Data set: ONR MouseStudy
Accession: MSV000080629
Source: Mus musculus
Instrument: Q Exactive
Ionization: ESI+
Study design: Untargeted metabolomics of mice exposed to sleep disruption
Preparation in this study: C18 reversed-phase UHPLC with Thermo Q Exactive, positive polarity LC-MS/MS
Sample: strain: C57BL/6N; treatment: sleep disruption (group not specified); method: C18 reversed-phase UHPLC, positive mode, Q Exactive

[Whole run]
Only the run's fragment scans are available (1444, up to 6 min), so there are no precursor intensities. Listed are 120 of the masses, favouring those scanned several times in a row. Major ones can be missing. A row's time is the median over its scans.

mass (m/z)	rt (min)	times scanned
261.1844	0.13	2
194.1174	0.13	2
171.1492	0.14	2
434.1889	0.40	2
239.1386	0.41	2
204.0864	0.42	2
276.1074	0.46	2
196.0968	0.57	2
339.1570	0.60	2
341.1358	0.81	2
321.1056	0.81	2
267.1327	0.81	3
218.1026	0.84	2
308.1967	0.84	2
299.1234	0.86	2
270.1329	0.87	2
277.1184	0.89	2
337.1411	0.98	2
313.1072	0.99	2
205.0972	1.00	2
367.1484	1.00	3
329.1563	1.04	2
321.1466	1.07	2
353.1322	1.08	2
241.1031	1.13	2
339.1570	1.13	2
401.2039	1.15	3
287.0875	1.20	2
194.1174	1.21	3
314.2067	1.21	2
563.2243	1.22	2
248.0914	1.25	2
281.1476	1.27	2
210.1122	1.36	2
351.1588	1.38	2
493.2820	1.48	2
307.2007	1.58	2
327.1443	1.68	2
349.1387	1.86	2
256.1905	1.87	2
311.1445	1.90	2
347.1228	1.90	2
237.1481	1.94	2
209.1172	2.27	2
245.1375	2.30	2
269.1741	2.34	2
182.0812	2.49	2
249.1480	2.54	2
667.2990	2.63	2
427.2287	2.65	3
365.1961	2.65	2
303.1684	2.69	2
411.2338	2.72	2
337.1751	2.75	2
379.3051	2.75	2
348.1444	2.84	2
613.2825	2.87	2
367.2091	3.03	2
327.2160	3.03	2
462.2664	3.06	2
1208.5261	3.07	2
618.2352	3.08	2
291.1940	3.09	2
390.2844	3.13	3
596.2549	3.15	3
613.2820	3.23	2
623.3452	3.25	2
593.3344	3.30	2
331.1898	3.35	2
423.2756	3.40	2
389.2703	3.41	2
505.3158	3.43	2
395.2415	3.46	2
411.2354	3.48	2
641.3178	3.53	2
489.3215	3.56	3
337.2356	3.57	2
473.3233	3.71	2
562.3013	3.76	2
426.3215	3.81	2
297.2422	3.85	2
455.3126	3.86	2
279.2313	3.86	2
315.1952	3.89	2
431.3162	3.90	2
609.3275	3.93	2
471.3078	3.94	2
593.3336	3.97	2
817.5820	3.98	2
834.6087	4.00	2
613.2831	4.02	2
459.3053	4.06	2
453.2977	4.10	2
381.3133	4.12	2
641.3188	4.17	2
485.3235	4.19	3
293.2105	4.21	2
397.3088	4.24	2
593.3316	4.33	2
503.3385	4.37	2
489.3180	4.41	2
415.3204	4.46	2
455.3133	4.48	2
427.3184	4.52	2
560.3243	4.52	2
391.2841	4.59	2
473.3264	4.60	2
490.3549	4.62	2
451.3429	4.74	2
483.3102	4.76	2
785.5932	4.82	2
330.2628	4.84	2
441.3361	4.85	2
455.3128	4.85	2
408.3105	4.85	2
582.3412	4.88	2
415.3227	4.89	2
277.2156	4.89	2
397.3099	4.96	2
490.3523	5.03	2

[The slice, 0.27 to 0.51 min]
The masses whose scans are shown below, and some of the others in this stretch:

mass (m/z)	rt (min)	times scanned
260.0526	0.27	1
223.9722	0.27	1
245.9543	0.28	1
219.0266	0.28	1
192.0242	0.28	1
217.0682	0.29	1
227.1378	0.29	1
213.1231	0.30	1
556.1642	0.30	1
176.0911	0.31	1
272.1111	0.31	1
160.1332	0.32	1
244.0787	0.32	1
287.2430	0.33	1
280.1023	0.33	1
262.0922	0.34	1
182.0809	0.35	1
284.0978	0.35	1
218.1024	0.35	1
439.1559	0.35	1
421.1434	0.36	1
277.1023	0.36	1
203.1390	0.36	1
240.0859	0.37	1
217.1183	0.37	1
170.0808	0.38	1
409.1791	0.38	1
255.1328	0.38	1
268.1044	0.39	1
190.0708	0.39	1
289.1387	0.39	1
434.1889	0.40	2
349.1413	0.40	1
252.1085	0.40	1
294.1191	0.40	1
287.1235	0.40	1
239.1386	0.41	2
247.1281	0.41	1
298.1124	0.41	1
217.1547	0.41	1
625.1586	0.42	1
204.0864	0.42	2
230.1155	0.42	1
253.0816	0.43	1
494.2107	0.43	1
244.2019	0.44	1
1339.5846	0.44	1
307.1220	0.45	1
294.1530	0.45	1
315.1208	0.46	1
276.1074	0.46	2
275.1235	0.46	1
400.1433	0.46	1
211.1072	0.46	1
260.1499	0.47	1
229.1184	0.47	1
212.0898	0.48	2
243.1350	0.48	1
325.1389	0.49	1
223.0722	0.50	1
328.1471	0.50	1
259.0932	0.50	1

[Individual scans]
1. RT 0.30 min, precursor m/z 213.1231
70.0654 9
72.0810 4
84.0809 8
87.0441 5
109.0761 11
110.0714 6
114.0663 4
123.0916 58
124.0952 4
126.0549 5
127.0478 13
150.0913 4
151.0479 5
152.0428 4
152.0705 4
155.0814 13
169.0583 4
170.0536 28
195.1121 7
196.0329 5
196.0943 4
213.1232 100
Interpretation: The ion is C10H17N2O3+.
Ranked candidates for C10H16N2O3 [M+H]+: 23% Pro-Pro, O=C(O)C1CCCN1C(=O)C1CCCN1; 77% something else

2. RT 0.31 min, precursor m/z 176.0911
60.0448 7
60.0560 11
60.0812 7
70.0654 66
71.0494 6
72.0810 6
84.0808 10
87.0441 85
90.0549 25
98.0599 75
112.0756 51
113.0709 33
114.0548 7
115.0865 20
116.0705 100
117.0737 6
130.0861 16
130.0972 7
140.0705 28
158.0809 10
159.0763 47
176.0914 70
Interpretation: Ion C7H14NO4+, likely [M+H]+ of C7H13NO4; structure open. Likely class: Carboxylic acids and derivatives.
Ranked candidates for C7H13NO4 [M+H]+: 15% Spermidic acid, O=C(O)CCCNCCC(=O)O; 5% CC(CC(=O)O)NC(C)C(=O)O; 80% something else

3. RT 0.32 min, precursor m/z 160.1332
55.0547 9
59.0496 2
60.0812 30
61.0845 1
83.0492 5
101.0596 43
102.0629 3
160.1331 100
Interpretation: The ion is C8H18NO2+.

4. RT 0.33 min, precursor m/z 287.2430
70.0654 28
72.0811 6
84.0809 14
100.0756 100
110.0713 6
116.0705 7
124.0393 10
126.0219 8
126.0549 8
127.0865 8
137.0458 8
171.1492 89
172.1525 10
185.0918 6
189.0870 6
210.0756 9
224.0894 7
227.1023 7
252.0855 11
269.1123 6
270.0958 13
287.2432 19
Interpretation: [M+H]+ of C14H30N4O2, probably N1,N12-Diacetylspermine, CC(=O)NCCCNCCCCNCCCNC(C)=O.
Ranked candidates for C14H30N4O2 [M+H]+: 70% N1,N12-Diacetylspermine, CC(=O)NCCCNCCCCNCCCNC(C)=O; 30% something else

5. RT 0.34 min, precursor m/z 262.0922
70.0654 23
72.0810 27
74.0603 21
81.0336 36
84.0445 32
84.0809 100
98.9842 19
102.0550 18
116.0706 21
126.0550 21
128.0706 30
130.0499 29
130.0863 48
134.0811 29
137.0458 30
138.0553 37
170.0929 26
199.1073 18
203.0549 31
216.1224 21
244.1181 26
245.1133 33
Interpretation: Tentative composition C10H16NO7+. Likely class: Carboxylic acids and derivatives.

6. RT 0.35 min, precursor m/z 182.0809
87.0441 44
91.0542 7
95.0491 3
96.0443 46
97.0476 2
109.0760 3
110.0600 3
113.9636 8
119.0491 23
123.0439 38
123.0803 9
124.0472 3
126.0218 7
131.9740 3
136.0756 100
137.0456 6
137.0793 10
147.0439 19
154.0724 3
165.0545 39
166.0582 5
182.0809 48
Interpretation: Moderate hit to Tyrosine, NC(Cc1ccc(O)cc1)C(=O)O; C9H11NO3 as [M+H]+. The formula is firmer than the structure. Class: Carboxylic acids and derivatives.

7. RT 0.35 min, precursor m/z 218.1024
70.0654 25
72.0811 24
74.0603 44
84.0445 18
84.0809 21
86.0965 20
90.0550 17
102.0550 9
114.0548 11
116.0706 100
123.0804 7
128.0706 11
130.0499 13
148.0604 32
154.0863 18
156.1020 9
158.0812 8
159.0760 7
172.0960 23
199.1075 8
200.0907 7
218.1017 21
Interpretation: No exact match. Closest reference: H-thr-pro-oh, CC(O)C(N)C(=O)N1CCCC1C(=O)O ([M+H]+ 217.1183), shifted by +0.9840 (+O -HN). Likely C9H15NO5, observed as [M+H]+. The scaffold is a hypothesis.

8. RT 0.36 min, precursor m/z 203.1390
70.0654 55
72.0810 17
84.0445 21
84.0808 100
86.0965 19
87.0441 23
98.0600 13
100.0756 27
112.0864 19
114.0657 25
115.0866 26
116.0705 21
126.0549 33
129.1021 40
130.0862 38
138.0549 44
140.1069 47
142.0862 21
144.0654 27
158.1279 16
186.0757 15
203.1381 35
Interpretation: Ion C9H19N2O3+, likely [M+H]+ of C9H18N2O3; structure open. Likely class: Carboxylic acids and derivatives.

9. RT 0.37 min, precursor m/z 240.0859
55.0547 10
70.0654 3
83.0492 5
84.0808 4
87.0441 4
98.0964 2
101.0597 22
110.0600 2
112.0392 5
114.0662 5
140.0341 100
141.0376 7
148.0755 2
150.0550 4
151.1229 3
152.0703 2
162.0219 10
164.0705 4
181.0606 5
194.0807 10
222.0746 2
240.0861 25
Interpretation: Elutes with scan 7, and together they fit one molecule, C9H15NO5, as [M+H]+ there and [M+Na]+ here. Going by this scan only: Ion C11H14NO5+, likely [M+H]+ of C11H13NO5; structure open. Likely class: Pyridines and derivatives.

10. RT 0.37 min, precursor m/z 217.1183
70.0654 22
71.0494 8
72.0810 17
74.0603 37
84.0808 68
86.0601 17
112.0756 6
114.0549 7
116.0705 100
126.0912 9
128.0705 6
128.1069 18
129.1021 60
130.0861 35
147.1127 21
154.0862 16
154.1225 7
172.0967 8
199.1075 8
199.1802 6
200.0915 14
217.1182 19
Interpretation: Ion C9H17N2O4+, likely [M+H]+ of C9H16N2O4; structure open. Likely class: Carboxylic acids and derivatives.

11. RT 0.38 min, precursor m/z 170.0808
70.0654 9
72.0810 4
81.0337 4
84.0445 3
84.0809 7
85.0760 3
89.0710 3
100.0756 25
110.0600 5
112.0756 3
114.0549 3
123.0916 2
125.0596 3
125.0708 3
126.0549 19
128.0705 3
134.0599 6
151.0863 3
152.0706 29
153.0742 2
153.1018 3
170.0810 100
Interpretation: The ion is C8H12NO3+.

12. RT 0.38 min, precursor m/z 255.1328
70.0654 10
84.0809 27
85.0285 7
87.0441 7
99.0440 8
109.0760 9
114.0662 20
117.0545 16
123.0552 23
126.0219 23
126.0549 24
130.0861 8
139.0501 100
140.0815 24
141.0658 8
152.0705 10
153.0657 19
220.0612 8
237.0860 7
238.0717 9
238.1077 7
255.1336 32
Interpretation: Tentative composition C12H19N2O4+.

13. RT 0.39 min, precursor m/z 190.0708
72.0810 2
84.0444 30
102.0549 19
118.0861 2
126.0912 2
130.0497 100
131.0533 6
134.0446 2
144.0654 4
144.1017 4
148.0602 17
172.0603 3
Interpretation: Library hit: N-acetyl-dl-glutamic acid; C7H11NO5; [M+H]+; CC(=O)NC(CCC(=O)O)C(=O)O. (Carboxylic acids and derivatives)

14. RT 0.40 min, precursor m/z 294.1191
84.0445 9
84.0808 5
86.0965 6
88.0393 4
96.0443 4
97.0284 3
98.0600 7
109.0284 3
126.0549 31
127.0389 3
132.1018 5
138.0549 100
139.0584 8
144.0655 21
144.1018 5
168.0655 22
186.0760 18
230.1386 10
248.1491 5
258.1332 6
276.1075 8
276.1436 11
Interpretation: Level 2: N-Acetylmuramic Acid | C11H19NO8 | [M+H]+ | CC(=O)NC1C(O)OC(CO)C(O)C1OC(C)C(=O)O. (Organic oxygen compounds / Organooxygen compounds)

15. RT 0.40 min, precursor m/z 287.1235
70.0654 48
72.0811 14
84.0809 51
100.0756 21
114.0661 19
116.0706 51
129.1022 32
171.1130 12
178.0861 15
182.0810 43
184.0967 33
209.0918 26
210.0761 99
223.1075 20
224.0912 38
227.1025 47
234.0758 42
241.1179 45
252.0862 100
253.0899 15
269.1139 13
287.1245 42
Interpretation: Tentative composition C12H19N2O6+.

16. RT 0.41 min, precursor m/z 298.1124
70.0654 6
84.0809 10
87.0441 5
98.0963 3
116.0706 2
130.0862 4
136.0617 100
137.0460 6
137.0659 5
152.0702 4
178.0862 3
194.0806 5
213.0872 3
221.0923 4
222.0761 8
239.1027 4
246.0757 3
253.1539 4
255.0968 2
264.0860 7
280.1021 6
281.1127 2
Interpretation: Tentative composition C11H16N5O5+. A better scan would help confirm this.

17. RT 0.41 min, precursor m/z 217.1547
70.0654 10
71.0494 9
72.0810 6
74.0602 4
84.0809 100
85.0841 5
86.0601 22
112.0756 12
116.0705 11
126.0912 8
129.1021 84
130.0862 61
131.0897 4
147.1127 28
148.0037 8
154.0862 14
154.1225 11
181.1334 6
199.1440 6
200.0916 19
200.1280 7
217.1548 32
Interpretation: [M+H]+ of C10H20N2O3. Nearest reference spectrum Lys-C4:0, CCCC(=O)NC(CCCCN)C(=O)O; the fit is partial, so an isomer is as likely. Alternative with the same formula: C4:0 N-Acyl Lysine (CCCC(=O)NCCCCC(N)C(=O)O).

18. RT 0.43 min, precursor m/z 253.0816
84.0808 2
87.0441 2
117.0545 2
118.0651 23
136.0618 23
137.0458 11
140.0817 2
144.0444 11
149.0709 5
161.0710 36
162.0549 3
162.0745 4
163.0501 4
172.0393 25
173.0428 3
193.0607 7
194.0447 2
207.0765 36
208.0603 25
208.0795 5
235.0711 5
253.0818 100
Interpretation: Ion C11H13N2O5+, likely [M+H]+ of C11H12N2O5; structure open.
Ranked candidates for C11H12N2O5 [M+H]+: 10% 2-[(2-aminobenzoyl)amino]butanedioic acid, Nc1ccccc1C(=O)NC(CC(=O)O)C(=O)O; 90% something else

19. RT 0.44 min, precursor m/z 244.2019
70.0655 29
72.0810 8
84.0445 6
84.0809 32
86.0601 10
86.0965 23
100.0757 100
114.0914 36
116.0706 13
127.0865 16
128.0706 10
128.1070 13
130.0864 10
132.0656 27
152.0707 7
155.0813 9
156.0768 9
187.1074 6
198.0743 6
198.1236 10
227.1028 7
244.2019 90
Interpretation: Ion C12H26N3O2+, likely [M+H]+ of C12H25N3O2; structure open.
Ranked candidates for C12H25N3O2 [M+H]+: 6% CCC(=O)NCCCCNCCCNC(C)=O (in silico); 6% CC(=O)NCCCCCNCCCNC(C)=O (in silico); 88% something else

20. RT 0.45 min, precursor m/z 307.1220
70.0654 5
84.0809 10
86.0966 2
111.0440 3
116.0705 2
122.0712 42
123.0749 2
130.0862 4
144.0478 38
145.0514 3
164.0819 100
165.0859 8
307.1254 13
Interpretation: Ion C14H19N4O2S+, likely [M]+ of C14H19N4O2S; structure open.
Ranked candidates for C14H19N4O2S [M]+: 20% CC(=O)Nc1nc(C)ncc1C[n+]1csc(CCO)c1C (in silico); 7% CC(=O)OCCc1sc[n+](Cc2cnc(C)nc2N)c1C; 73% something else

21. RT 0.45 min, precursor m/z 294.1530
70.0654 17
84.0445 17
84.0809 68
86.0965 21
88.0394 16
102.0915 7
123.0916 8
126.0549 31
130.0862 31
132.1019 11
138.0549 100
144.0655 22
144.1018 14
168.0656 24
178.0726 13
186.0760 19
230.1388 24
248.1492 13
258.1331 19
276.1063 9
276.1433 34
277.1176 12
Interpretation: Ion C12H24NO7+, likely [M+H]+ of C12H23NO7; structure open.

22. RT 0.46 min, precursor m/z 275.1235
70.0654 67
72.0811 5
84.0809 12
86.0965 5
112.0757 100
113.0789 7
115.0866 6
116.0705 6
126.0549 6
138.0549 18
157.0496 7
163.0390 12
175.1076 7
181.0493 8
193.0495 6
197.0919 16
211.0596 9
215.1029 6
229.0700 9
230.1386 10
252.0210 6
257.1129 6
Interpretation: Ion C11H19N2O6+, likely [M+H]+ of C11H18N2O6; structure open. Likely class: Carboxylic acids and derivatives.
Ranked candidates for C11H18N2O6 [M+H]+: 11% CC(=O)NCCCC(NC(=O)CCC(=O)O)C(=O)O (in silico); 6% CC(=O)NC(CCCNC(=O)CCC(=O)O)C(=O)O (in silico); 83% something else

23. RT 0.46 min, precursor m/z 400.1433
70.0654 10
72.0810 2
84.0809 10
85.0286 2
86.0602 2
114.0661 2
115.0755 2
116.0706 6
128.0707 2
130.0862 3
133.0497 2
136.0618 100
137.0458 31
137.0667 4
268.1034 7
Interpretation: Ion C15H22N5O8+, likely [M+H]+ of C15H21N5O8; structure open. Likely class: Purine nucleosides.
Ranked candidates for C15H21N5O8 [M+H]+: 15% Nc1ncnc2c1ncn2C1OC(COC2OC(CO)C(O)C2O)C(O)C1O; 11% Nc1ncnc2c1ncn2C1OC(CO)C(O)C1OC1OC(CO)C(O)C1O; 4% Nc1ncnc2c1ncn2C1OC(CO)C(OC2OC(CO)C(O)C2O)C1O; 4% Nc1ncnc2c1ncn2C1OC(COC2OCC(O)C(O)C2O)C(O)C1O; 3% OCC1OC(Nc2ncnc3c2ncn3C2OC(CO)C(O)C2O)C(O)C1O; 63% something else

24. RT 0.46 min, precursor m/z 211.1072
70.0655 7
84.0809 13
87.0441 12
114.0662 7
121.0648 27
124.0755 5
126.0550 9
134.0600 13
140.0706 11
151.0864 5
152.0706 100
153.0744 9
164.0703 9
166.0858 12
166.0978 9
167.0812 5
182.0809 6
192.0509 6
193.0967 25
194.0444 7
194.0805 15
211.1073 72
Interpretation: The ion is C10H15N2O3+.

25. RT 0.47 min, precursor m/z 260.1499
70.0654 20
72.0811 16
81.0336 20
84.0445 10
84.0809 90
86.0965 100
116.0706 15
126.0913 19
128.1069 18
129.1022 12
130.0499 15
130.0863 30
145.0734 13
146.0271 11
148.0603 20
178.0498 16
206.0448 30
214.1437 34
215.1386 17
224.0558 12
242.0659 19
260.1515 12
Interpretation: Ion C12H22NO5+, likely [M+H]+ of C12H21NO5; structure open. Likely class: Carboxylic acids and derivatives.

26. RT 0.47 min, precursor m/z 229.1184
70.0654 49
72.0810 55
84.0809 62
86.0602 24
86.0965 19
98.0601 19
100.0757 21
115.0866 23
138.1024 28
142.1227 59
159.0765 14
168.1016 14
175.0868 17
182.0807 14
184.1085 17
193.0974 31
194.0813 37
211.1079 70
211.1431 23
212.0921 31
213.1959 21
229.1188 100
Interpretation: The ion is C10H17N2O4+.

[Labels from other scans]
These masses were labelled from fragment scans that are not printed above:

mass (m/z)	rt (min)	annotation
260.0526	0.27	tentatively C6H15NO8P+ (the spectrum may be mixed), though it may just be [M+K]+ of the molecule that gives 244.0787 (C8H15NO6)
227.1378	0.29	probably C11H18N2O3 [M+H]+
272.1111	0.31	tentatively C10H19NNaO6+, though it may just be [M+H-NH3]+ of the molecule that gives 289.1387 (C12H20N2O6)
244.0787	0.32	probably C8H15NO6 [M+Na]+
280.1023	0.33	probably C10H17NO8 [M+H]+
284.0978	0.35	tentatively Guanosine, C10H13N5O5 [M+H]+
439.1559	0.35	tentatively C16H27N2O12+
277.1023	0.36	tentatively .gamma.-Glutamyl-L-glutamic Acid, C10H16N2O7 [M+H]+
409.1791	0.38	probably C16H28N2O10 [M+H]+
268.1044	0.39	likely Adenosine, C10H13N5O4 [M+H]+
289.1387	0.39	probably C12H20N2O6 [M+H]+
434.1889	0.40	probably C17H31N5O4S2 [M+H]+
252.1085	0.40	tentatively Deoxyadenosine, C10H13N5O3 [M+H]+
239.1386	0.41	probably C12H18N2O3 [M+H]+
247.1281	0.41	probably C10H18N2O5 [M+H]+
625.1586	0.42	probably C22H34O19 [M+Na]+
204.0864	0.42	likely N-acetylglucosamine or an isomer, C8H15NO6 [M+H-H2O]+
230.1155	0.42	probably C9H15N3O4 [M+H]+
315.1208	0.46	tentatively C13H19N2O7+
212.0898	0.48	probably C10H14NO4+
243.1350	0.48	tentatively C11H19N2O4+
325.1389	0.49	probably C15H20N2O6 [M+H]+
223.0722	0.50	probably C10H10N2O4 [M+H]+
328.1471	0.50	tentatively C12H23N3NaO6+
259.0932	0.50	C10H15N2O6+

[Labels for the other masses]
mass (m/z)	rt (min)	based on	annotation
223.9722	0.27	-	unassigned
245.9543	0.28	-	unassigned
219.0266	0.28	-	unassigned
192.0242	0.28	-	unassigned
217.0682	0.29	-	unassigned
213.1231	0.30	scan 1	C10H17N2O3+
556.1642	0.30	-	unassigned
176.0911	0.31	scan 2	probably C7H13NO4 [M+H]+
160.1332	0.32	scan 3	C8H18NO2+
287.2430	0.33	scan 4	likely N1,N12-Diacetylspermine, C14H30N4O2 [M+H]+
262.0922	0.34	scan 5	tentatively C10H16NO7+
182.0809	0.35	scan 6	tentatively Tyrosine or an isomer, C9H11NO3 [M+H]+
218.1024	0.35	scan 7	probably C9H15NO5 [M+H]+
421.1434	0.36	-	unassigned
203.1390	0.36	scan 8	probably C9H18N2O3 [M+H]+
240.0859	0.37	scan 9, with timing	probably C11H13NO5 [M+H]+, though it may just be [M+Na]+ of the molecule that gives 218.1024 (C9H15NO5)
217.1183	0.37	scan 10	probably C9H16N2O4 [M+H]+
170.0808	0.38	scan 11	C8H12NO3+
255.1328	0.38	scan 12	tentatively C12H19N2O4+
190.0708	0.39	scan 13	putatively N-acetyl-dl-glutamic acid, C7H11NO5 [M+H]+
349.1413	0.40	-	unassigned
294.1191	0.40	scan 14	putatively N-Acetylmuramic Acid, C11H19NO8 [M+H]+
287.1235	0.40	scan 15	tentatively C12H19N2O6+
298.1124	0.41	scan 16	tentatively C11H16N5O5+
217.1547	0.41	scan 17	tentatively Lys-C4:0 or an isomer, C10H20N2O3 [M+H]+
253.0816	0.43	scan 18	probably C11H12N2O5 [M+H]+
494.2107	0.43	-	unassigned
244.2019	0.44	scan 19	probably C12H25N3O2 [M+H]+
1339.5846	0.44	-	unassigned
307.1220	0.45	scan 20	probably C14H19N4O2S [M]+
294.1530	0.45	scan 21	probably C12H23NO7 [M+H]+
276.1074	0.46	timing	probably [M+H-H2O]+ of the molecule that gives 294.1191 (putatively N-Acetylmuramic Acid)
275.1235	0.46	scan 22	probably C11H18N2O6 [M+H]+
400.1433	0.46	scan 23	probably C15H21N5O8 [M+H]+
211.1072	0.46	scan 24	C10H15N2O3+
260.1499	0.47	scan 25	probably C12H21NO5 [M+H]+
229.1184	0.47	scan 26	C10H17N2O4+

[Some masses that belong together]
- At 0.40 min, 2 masses probably come from one molecule, putatively N-Acetylmuramic Acid (C11H19NO8): 294.1191 [M+H]+ and 276.1074 [M+H-H2O]+.